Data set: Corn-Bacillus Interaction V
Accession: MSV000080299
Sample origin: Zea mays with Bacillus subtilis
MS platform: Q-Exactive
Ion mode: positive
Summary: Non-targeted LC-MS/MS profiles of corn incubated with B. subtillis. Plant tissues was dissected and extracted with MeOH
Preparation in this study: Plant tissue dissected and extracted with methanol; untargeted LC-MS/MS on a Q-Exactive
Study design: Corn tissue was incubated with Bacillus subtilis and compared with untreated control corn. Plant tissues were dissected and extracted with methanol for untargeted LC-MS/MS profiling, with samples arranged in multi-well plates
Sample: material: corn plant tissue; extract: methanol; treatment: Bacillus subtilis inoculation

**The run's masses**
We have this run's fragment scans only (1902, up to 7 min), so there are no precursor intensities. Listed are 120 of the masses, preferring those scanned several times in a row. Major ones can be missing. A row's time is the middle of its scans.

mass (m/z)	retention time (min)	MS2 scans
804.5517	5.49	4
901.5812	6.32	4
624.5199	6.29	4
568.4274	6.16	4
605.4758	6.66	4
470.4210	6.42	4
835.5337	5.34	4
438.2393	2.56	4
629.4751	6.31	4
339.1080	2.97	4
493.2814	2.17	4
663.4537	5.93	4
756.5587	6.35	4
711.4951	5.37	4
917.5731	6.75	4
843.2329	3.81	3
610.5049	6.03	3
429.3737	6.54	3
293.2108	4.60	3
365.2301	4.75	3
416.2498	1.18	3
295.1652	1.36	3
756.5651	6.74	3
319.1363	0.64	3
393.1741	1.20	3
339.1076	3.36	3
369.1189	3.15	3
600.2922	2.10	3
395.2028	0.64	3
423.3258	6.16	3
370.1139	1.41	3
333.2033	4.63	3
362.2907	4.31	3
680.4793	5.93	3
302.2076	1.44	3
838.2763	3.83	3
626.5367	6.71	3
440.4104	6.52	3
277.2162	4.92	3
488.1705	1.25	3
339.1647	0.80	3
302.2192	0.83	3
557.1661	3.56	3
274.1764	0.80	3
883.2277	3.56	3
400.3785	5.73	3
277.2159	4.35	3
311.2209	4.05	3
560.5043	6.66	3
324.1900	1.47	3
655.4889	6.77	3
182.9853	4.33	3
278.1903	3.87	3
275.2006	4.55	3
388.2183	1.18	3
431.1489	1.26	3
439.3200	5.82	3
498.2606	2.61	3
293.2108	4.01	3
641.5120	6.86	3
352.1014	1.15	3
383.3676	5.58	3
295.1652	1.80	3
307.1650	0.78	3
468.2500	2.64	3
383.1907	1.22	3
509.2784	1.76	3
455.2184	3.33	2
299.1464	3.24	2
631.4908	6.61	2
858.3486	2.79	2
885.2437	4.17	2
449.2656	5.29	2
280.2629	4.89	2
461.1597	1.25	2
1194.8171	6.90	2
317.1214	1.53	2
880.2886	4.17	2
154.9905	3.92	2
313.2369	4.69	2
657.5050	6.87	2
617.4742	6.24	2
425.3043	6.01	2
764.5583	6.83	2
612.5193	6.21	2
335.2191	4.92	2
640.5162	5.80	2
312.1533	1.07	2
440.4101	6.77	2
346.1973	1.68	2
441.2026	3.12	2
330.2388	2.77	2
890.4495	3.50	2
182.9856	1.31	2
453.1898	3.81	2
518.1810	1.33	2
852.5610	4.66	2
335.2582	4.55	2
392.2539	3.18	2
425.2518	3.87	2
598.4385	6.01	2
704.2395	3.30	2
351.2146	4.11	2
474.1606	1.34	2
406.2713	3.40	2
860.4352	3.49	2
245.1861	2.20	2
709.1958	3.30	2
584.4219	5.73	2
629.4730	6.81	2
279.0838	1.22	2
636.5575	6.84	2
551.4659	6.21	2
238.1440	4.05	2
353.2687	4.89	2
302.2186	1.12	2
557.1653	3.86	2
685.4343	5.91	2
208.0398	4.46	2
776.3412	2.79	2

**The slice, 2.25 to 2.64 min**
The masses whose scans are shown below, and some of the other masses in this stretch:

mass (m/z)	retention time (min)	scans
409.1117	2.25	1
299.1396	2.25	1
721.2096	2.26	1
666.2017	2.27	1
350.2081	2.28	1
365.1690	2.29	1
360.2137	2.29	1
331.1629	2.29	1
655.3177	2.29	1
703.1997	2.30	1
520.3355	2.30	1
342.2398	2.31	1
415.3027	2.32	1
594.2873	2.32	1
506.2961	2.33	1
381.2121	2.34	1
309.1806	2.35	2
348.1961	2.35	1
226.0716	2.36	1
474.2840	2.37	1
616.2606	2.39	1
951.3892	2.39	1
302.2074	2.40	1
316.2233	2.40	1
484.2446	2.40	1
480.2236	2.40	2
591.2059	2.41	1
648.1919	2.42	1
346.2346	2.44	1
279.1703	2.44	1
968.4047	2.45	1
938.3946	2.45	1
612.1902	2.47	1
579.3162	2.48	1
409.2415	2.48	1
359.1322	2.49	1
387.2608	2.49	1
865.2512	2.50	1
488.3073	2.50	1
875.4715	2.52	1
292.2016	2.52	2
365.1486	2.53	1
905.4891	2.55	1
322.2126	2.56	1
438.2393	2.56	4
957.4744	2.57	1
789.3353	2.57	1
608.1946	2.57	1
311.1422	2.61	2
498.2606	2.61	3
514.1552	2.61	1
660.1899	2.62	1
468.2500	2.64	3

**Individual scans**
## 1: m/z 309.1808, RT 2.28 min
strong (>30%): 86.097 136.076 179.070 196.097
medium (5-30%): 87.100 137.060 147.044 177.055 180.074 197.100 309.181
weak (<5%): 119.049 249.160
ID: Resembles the [M+H]+ spectrum of Ile-Tyr (CCC(C)C(N)C(=O)NC(Cc1ccc(O)cc1)C(=O)O, m/z 295.1652); the precursor differs by +CH2. That gives C16H24N2O4 ([M+H]+). Suggests one more CH2 (methylated form or homolog). The formula is firmer than the structure.
Assigned peaks:
  309.181 = C16H25N2O4+ (precursor)
  249.160 = C14H21N2O2+ (loss of C2H4O2)
  196.097 = C10H14NO3+
  179.070 = C10H11O3+
  147.044 = C9H7O2+
  137.060 = C8H9O2+
  136.076 = C8H10NO+
  119.049 = C8H7O+
  86.097 = C5H12N+

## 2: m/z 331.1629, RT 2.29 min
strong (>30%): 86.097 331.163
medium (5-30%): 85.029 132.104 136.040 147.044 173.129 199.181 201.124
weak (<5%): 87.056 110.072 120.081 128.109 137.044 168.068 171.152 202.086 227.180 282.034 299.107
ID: Appears at about the same time as scan 1, and the two masses fit one molecule, C16H24N2O4, as [M+H]+ there and [M+Na]+ here. Going by this scan only: By mass alone: 120.081 C8H10N+, 87.056 C3H7N2O+, 86.097 C5H12N+, 85.029 C4H5O2+. Often a marker: 86.097 (leucine or isoleucine immonium); isomers are possible.

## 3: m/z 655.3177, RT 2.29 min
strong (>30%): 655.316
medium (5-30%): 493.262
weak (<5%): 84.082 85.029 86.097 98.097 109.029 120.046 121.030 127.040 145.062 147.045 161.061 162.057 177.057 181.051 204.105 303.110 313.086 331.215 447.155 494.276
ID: Losses from the precursor: C12H20O10 to 331.215. By mass alone: 109.029 C6H5O2+, 98.097 C6H12N+, 86.097 C5H12N+, 85.029 C4H5O2+, 84.082 C5H10N+. Often a marker: 86.097 (leucine or isoleucine immonium), 84.082 (lysine or pipecolate immonium); isomers are possible.

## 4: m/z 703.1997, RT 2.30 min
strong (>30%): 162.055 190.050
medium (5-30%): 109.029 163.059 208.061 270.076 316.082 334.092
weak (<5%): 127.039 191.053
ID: Ranked ion formulas (unconfirmed): C29H39N2O16S+ 0.14.

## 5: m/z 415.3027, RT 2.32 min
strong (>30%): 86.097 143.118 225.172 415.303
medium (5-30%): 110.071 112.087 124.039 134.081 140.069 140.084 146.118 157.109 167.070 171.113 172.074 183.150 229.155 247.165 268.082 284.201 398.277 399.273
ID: Losses from the precursor: NH3 to 398.277. Ranked ion formulas (unconfirmed): C19H39N6O4+ 0.59. If right, neutral C19H38N6O4, [M+H]+. Assuming C19H39N6O4+: fragments: 399.273 C18H35N6O4+, 398.277 C19H36N5O4+, 247.165 C11H23N2O4+, 229.155 C11H21N2O3+, 225.172 C11H21N4O+, 183.150 C10H19N2O+, 171.113 C8H15N2O2+, 167.070 C9H11O3+, 157.109 C6H13N4O+, 146.118 C7H16NO2+, 143.118 C7H15N2O+, 134.081 C5H12NO3+, 124.039 C6H6NO2+, 112.087 C5H10N3+, 110.071 C5H8N3+, 86.097 C5H12N+.

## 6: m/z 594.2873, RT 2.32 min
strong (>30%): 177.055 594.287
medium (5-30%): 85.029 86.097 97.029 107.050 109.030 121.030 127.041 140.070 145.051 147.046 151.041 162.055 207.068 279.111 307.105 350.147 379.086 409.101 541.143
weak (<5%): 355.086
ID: By mass alone: 107.050 C7H7O+, 97.029 C5H5O2+, 86.097 C5H12N+, 85.029 C4H5O2+. Often a marker: 86.097 (leucine or isoleucine immonium); isomers are possible.

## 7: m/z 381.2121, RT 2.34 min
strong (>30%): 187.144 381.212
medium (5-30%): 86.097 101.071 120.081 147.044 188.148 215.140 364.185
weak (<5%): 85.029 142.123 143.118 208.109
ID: Losses from the precursor: NH3 to 364.185. By mass alone: 120.081 C8H10N+, 101.071 C4H9N2O+, 86.097 C5H12N+, 85.029 C4H5O2+. Often a marker: 86.097 (leucine or isoleucine immonium); isomers are possible. Ranked ion formulas (unconfirmed): C18H29N4O5+ 0.47.

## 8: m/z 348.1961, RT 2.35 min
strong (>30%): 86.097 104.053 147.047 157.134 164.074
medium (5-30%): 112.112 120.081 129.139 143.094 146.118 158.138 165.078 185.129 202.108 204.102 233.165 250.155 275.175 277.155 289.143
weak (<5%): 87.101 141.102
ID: By mass alone: 157.134 C8H17N2O+, 146.118 C7H16NO2+, 129.139 C7H17N2+, 120.081 C8H10N+, 112.112 C7H14N+, 86.097 C5H12N+. Often a marker: 120.081 (phenylalanine immonium), 86.097 (leucine or isoleucine immonium); isomers are possible.

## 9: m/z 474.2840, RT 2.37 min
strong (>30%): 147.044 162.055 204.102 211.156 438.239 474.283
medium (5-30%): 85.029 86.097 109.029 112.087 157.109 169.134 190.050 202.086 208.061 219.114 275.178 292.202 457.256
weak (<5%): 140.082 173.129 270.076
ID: By mass alone: 86.097 C5H12N+, 85.029 C4H5O2+.

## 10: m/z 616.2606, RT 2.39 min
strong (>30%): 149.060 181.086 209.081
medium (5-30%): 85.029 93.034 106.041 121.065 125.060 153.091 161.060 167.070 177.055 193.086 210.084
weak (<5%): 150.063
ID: [M+NH4]+ of C28H38O14; a weak lead is COc1cc(C(O)C(COC2OC(CO)C(O)C(O)C2O)Oc2c(OC)cc(C=CCO)cc2OC)cc(OC)c1O or something close to it.
Assigned peaks:
  209.081 = C11H13O4+
  193.086 = C11H13O3+
  181.086 = C10H13O3+
  177.055 = C10H9O3+
  167.070 = C9H11O3+
  161.060 = C10H9O2+
  153.091 = C9H13O2+
  149.060 = C9H9O2+
  125.060 = C7H9O2+
  121.065 = C8H9O+
  93.034 = C6H5O+
  85.029 = C4H5O2+
Candidates for C28H38O14 [M+NH4]+, with the chance of each:
  7% COc1cc(C(O)C(COC2OC(CO)C(O)C(O)C2O)Oc2c(OC)cc(C=CCO)cc2OC)cc(OC)c1O
  4% COc1cc(C=CCO)cc(OC)c1OC(CO)C(O)c1cc(OC)c(OC2OC(CO)C(O)C(O)C2O)c(OC)c1
  3% COc1cc(C(O)C(COC2C(O)OC(CO)C(O)C2O)Oc2c(OC)cc(C=CCO)cc2OC)cc(OC)c1O
  86% none of these

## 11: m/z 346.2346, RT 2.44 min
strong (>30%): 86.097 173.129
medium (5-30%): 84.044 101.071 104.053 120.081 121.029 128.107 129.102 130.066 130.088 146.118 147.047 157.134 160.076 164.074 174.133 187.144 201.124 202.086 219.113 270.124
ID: Ion C16H32N3O5+, likely [M+H]+ of C16H31N3O5; structure open. A better scan would help confirm this.
Assigned peaks:
  201.124 = C9H17N2O3+
  187.144 = C9H19N2O2+
  173.129 = C8H17N2O2+
  160.076 = C10H10NO+
  157.134 = C8H17N2O+
  146.118 = C7H16NO2+
  130.066 = C9H8N+
  129.102 = C6H13N2O+
  128.107 = C7H14NO+
  121.029 = C7H5O2+
  120.081 = C8H10N+
  101.071 = C4H9N2O+
  86.097 = C5H12N+
  84.044 = C4H6NO+

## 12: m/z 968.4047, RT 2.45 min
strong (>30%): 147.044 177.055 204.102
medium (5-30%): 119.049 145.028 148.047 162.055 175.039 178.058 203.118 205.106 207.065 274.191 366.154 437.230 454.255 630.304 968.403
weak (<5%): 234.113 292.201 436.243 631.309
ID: Ion formula probably C48H62N3O18+.
Assigned peaks:
  968.403 = C48H62N3O18+ (precursor)
  436.243 = C22H34N3O6+
  366.154 = C18H24NO7+
  292.201 = C16H26N3O2+
  274.191 = C16H24N3O+
  234.113 = C13H16NO3+
  207.065 = C11H11O4+
  204.102 = C12H14NO2+
  203.118 = C12H15N2O+
  177.055 = C10H9O3+
  175.039 = C10H7O3+
  162.055 = C9H8NO2+
  147.044 = C9H7O2+
  145.028 = C9H5O2+
  119.049 = C8H7O+

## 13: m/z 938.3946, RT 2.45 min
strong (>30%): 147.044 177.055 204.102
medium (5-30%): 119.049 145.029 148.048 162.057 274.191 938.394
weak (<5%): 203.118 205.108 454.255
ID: Ion formula probably C47H60N3O17+.
Assigned peaks:
  938.394 = C47H60N3O17+ (precursor)
  274.191 = C16H24N3O+
  204.102 = C12H14NO2+
  203.118 = C12H15N2O+
  177.055 = C10H9O3+
  147.044 = C9H7O2+
  145.029 = C9H5O2+
  119.049 = C8H7O+

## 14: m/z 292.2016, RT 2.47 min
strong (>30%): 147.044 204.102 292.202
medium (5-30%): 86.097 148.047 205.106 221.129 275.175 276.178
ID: Ion formula C16H26N3O2+; adduct and structure open.
Assigned peaks:
  292.202 = C16H26N3O2+ (precursor)
  275.175 = C16H23N2O2+ (loss of NH3)
  221.129 = C12H17N2O2+ (loss of C4H9N)
  204.102 = C12H14NO2+ (loss of C4H12N2)
  147.044 = C9H7O2+
  86.097 = C5H12N+

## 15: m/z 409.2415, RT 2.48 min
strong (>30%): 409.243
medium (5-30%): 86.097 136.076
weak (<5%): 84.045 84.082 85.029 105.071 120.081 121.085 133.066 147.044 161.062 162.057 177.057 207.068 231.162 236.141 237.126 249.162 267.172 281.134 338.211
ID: By mass alone: 120.081 C8H10N+, 105.071 C8H9+, 86.097 C5H12N+, 85.029 C4H5O2+, 84.045 C4H6NO+. Often a marker: 120.081 (phenylalanine immonium), 86.097 (leucine or isoleucine immonium); isomers are possible.

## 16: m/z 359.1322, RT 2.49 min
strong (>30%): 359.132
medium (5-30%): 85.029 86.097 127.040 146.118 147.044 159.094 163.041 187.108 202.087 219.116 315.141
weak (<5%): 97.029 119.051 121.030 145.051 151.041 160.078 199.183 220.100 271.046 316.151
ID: Losses from the precursor: CO2 to 315.141. By mass alone: 127.040 C6H7O3+, 97.029 C5H5O2+, 86.097 C5H12N+, 85.029 C4H5O2+. Often a marker: 86.097 (leucine or isoleucine immonium); isomers are possible.

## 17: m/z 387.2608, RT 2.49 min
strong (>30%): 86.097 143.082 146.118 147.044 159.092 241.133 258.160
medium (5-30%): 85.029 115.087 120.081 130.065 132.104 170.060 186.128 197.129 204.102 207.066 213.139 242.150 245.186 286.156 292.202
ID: By mass alone: 159.092 C10H11N2+, 143.082 C6H11N2O2+, 130.065 C9H8N+, 120.081 C8H10N+, 115.087 C5H11N2O+, 86.097 C5H12N+, 85.029 C4H5O2+. Often a marker: 159.092 (tryptophan immonium), 130.065 (indole methylene), 86.097 (leucine or isoleucine immonium); isomers are possible.

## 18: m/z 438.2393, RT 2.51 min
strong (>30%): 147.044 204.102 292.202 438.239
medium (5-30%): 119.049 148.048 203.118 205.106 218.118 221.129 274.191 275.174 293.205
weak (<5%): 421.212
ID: [M+H]+ of Dicoumaroyl Spermidine (C25H31N3O4); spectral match. O=C(C=Cc1ccc(O)cc1)NCCCCNCCCNC(=O)C=Cc1ccc(O)cc1. Belongs to Benzenoids > Benzene and substituted derivatives.
Assigned peaks:
  438.239 = C25H32N3O4+ (precursor)
  421.212 = C25H29N2O4+ (loss of NH3)
  292.202 = C16H26N3O2+
  275.174 = C16H23N2O2+
  274.191 = C16H24N3O+
  221.129 = C12H17N2O2+ (piece *NCCCNC(=O)C=Cc1ccc(O)cc1)
  204.102 = C12H14NO2+ (piece *CCCNC(=O)C=Cc1ccc(O)cc1)
  203.118 = C12H15N2O+
  147.044 = C9H7O2+ coumaroyl acylium
  119.049 = C8H7O+ (piece *C=Cc1ccc(O)cc1)

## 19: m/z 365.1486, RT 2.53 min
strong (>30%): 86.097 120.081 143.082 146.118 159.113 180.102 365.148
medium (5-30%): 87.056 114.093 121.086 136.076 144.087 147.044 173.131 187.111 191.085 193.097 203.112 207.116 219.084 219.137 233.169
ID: Ion C19H22N2NaO4+, likely [M+Na]+ of C19H22N2O4; structure open. Class: Carboxylic acids and derivatives. Another ion of the same compound would help confirm this.
Assigned peaks:
  365.148 = C19H22N2NaO4+ (precursor)
  219.137 = C14H19O2+
  207.116 = C16H15+
  193.097 = C10H13N2O2+
  191.085 = C15H11+
  187.111 = C13H15O+
  180.102 = C10H14NO2+
  159.113 = C7H15N2O2+
  147.044 = C9H7O2+
  146.118 = C7H16NO2+
  143.082 = C6H11N2O2+
  136.076 = C8H10NO+
  120.081 = C8H10N+
  87.056 = C3H7N2O+
  86.097 = C5H12N+

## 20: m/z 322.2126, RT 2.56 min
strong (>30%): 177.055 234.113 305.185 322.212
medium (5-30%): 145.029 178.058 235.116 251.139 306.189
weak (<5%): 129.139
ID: Ion formula C17H28N3O3+; adduct and structure open. Class: Phenols.
Assigned peaks:
  322.212 = C17H28N3O3+ (precursor)
  305.185 = C17H25N2O3+ (loss of NH3)
  251.139 = C13H19N2O3+ (loss of C4H9N)
  234.113 = C13H16NO3+ (loss of C4H12N2)
  177.055 = C10H9O3+
  145.029 = C9H5O2+
  129.139 = C7H17N2+

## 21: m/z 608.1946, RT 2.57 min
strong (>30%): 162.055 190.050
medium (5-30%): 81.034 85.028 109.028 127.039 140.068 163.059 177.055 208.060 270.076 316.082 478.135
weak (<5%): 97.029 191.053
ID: By mass alone: 85.028 C4H5O2+, 81.034 C5H5O+. Ranked ion formulas (unconfirmed): C26H35NNaO14+ 0.10.

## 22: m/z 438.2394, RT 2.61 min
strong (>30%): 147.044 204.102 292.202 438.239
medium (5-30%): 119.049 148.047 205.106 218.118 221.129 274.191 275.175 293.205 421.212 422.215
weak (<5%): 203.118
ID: Ion formula C25H32N3O4+; adduct and structure open.
Assigned peaks:
  438.239 = C25H32N3O4+ (precursor)
  421.212 = C25H29N2O4+ (loss of NH3)
  292.202 = C16H26N3O2+
  275.175 = C16H23N2O2+
  274.191 = C16H24N3O+
  221.129 = C12H17N2O2+
  218.118 = C13H16NO2+
  204.102 = C12H14NO2+
  203.118 = C12H15N2O+
  147.044 = C9H7O2+
  119.049 = C8H7O+

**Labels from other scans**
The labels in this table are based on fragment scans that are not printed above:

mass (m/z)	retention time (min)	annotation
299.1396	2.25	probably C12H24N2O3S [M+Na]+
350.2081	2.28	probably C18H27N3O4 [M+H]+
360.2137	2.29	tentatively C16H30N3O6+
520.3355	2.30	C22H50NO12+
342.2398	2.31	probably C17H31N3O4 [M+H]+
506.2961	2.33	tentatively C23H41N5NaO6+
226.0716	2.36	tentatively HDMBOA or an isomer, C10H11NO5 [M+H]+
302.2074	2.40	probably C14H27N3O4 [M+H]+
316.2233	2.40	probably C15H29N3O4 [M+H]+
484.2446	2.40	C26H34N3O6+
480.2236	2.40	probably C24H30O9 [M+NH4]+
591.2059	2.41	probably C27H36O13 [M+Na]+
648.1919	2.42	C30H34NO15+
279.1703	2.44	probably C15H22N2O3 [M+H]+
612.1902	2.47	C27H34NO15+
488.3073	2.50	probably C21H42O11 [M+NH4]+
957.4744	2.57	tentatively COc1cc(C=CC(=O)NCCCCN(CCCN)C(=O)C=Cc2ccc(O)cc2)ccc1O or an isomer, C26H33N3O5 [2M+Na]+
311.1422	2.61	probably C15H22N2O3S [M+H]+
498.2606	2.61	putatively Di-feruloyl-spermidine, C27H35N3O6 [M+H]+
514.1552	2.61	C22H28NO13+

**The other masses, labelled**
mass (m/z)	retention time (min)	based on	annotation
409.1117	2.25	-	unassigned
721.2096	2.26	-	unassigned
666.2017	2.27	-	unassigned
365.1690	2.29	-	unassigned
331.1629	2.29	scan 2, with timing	probably [M+Na]+ of the molecule that gives 309.1806 (C16H24N2O4)
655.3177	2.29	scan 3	unassigned
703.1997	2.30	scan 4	unassigned
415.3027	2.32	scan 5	unassigned
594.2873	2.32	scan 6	unassigned
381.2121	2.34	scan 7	unassigned
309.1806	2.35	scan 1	probably C16H24N2O4 [M+H]+
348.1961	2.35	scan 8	unassigned
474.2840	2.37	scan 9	unassigned
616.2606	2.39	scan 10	tentatively COc1cc(C(O)C(COC2OC(CO)C(O)C(O)C2O)Oc2c(OC)cc(C=CCO)cc2OC)cc(OC)c1O or an isomer, C28H38O14 [M+NH4]+
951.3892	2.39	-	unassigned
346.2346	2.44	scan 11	probably C16H31N3O5 [M+H]+
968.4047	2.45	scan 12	tentatively C48H62N3O18+
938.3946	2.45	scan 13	tentatively C47H60N3O17+
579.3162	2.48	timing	probably [2M+Na]+ of the molecule that gives 279.1703 (C15H22N2O3)
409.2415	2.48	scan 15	unassigned
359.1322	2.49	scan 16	unassigned
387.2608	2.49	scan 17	unassigned
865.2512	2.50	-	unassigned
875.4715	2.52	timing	probably [2M+H]+ of the molecule that gives 438.2393 (putatively Dicoumaroyl Spermidine)
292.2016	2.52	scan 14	C16H26N3O2+
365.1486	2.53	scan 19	probably C19H22N2O4 [M+Na]+
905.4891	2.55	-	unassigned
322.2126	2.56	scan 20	C17H28N3O3+
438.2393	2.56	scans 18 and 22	putatively Dicoumaroyl Spermidine, C25H31N3O4 [M+H]+
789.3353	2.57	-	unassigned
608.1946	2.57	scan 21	unassigned
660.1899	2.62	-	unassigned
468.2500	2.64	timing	probably [M+H]+ of the molecule that gives 957.4744 (C26H33N3O5)

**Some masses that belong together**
- At 2.35 min, 2 masses probably come from one molecule, C16H24N2O4: 309.1806 [M+H]+ and 331.1629 [M+Na]+.
- At 2.44 min, 2 masses probably come from one molecule, C15H22N2O3: 279.1703 [M+H]+ and 579.3162 [2M+Na]+.
- At 2.56 min, 2 masses probably come from one molecule, putatively Dicoumaroyl Spermidine (C25H31N3O4): 438.2393 [M+H]+ and 875.4715 [2M+H]+.
- At 2.57 min, 2 masses probably come from one molecule, tentatively COc1cc(C=CC(=O)NCCCCN(CCCN)C(=O)C=Cc2ccc(O)cc2)ccc1O or an isomer (C26H33N3O5): 957.4744 [2M+Na]+ and 468.2500 [M+H]+.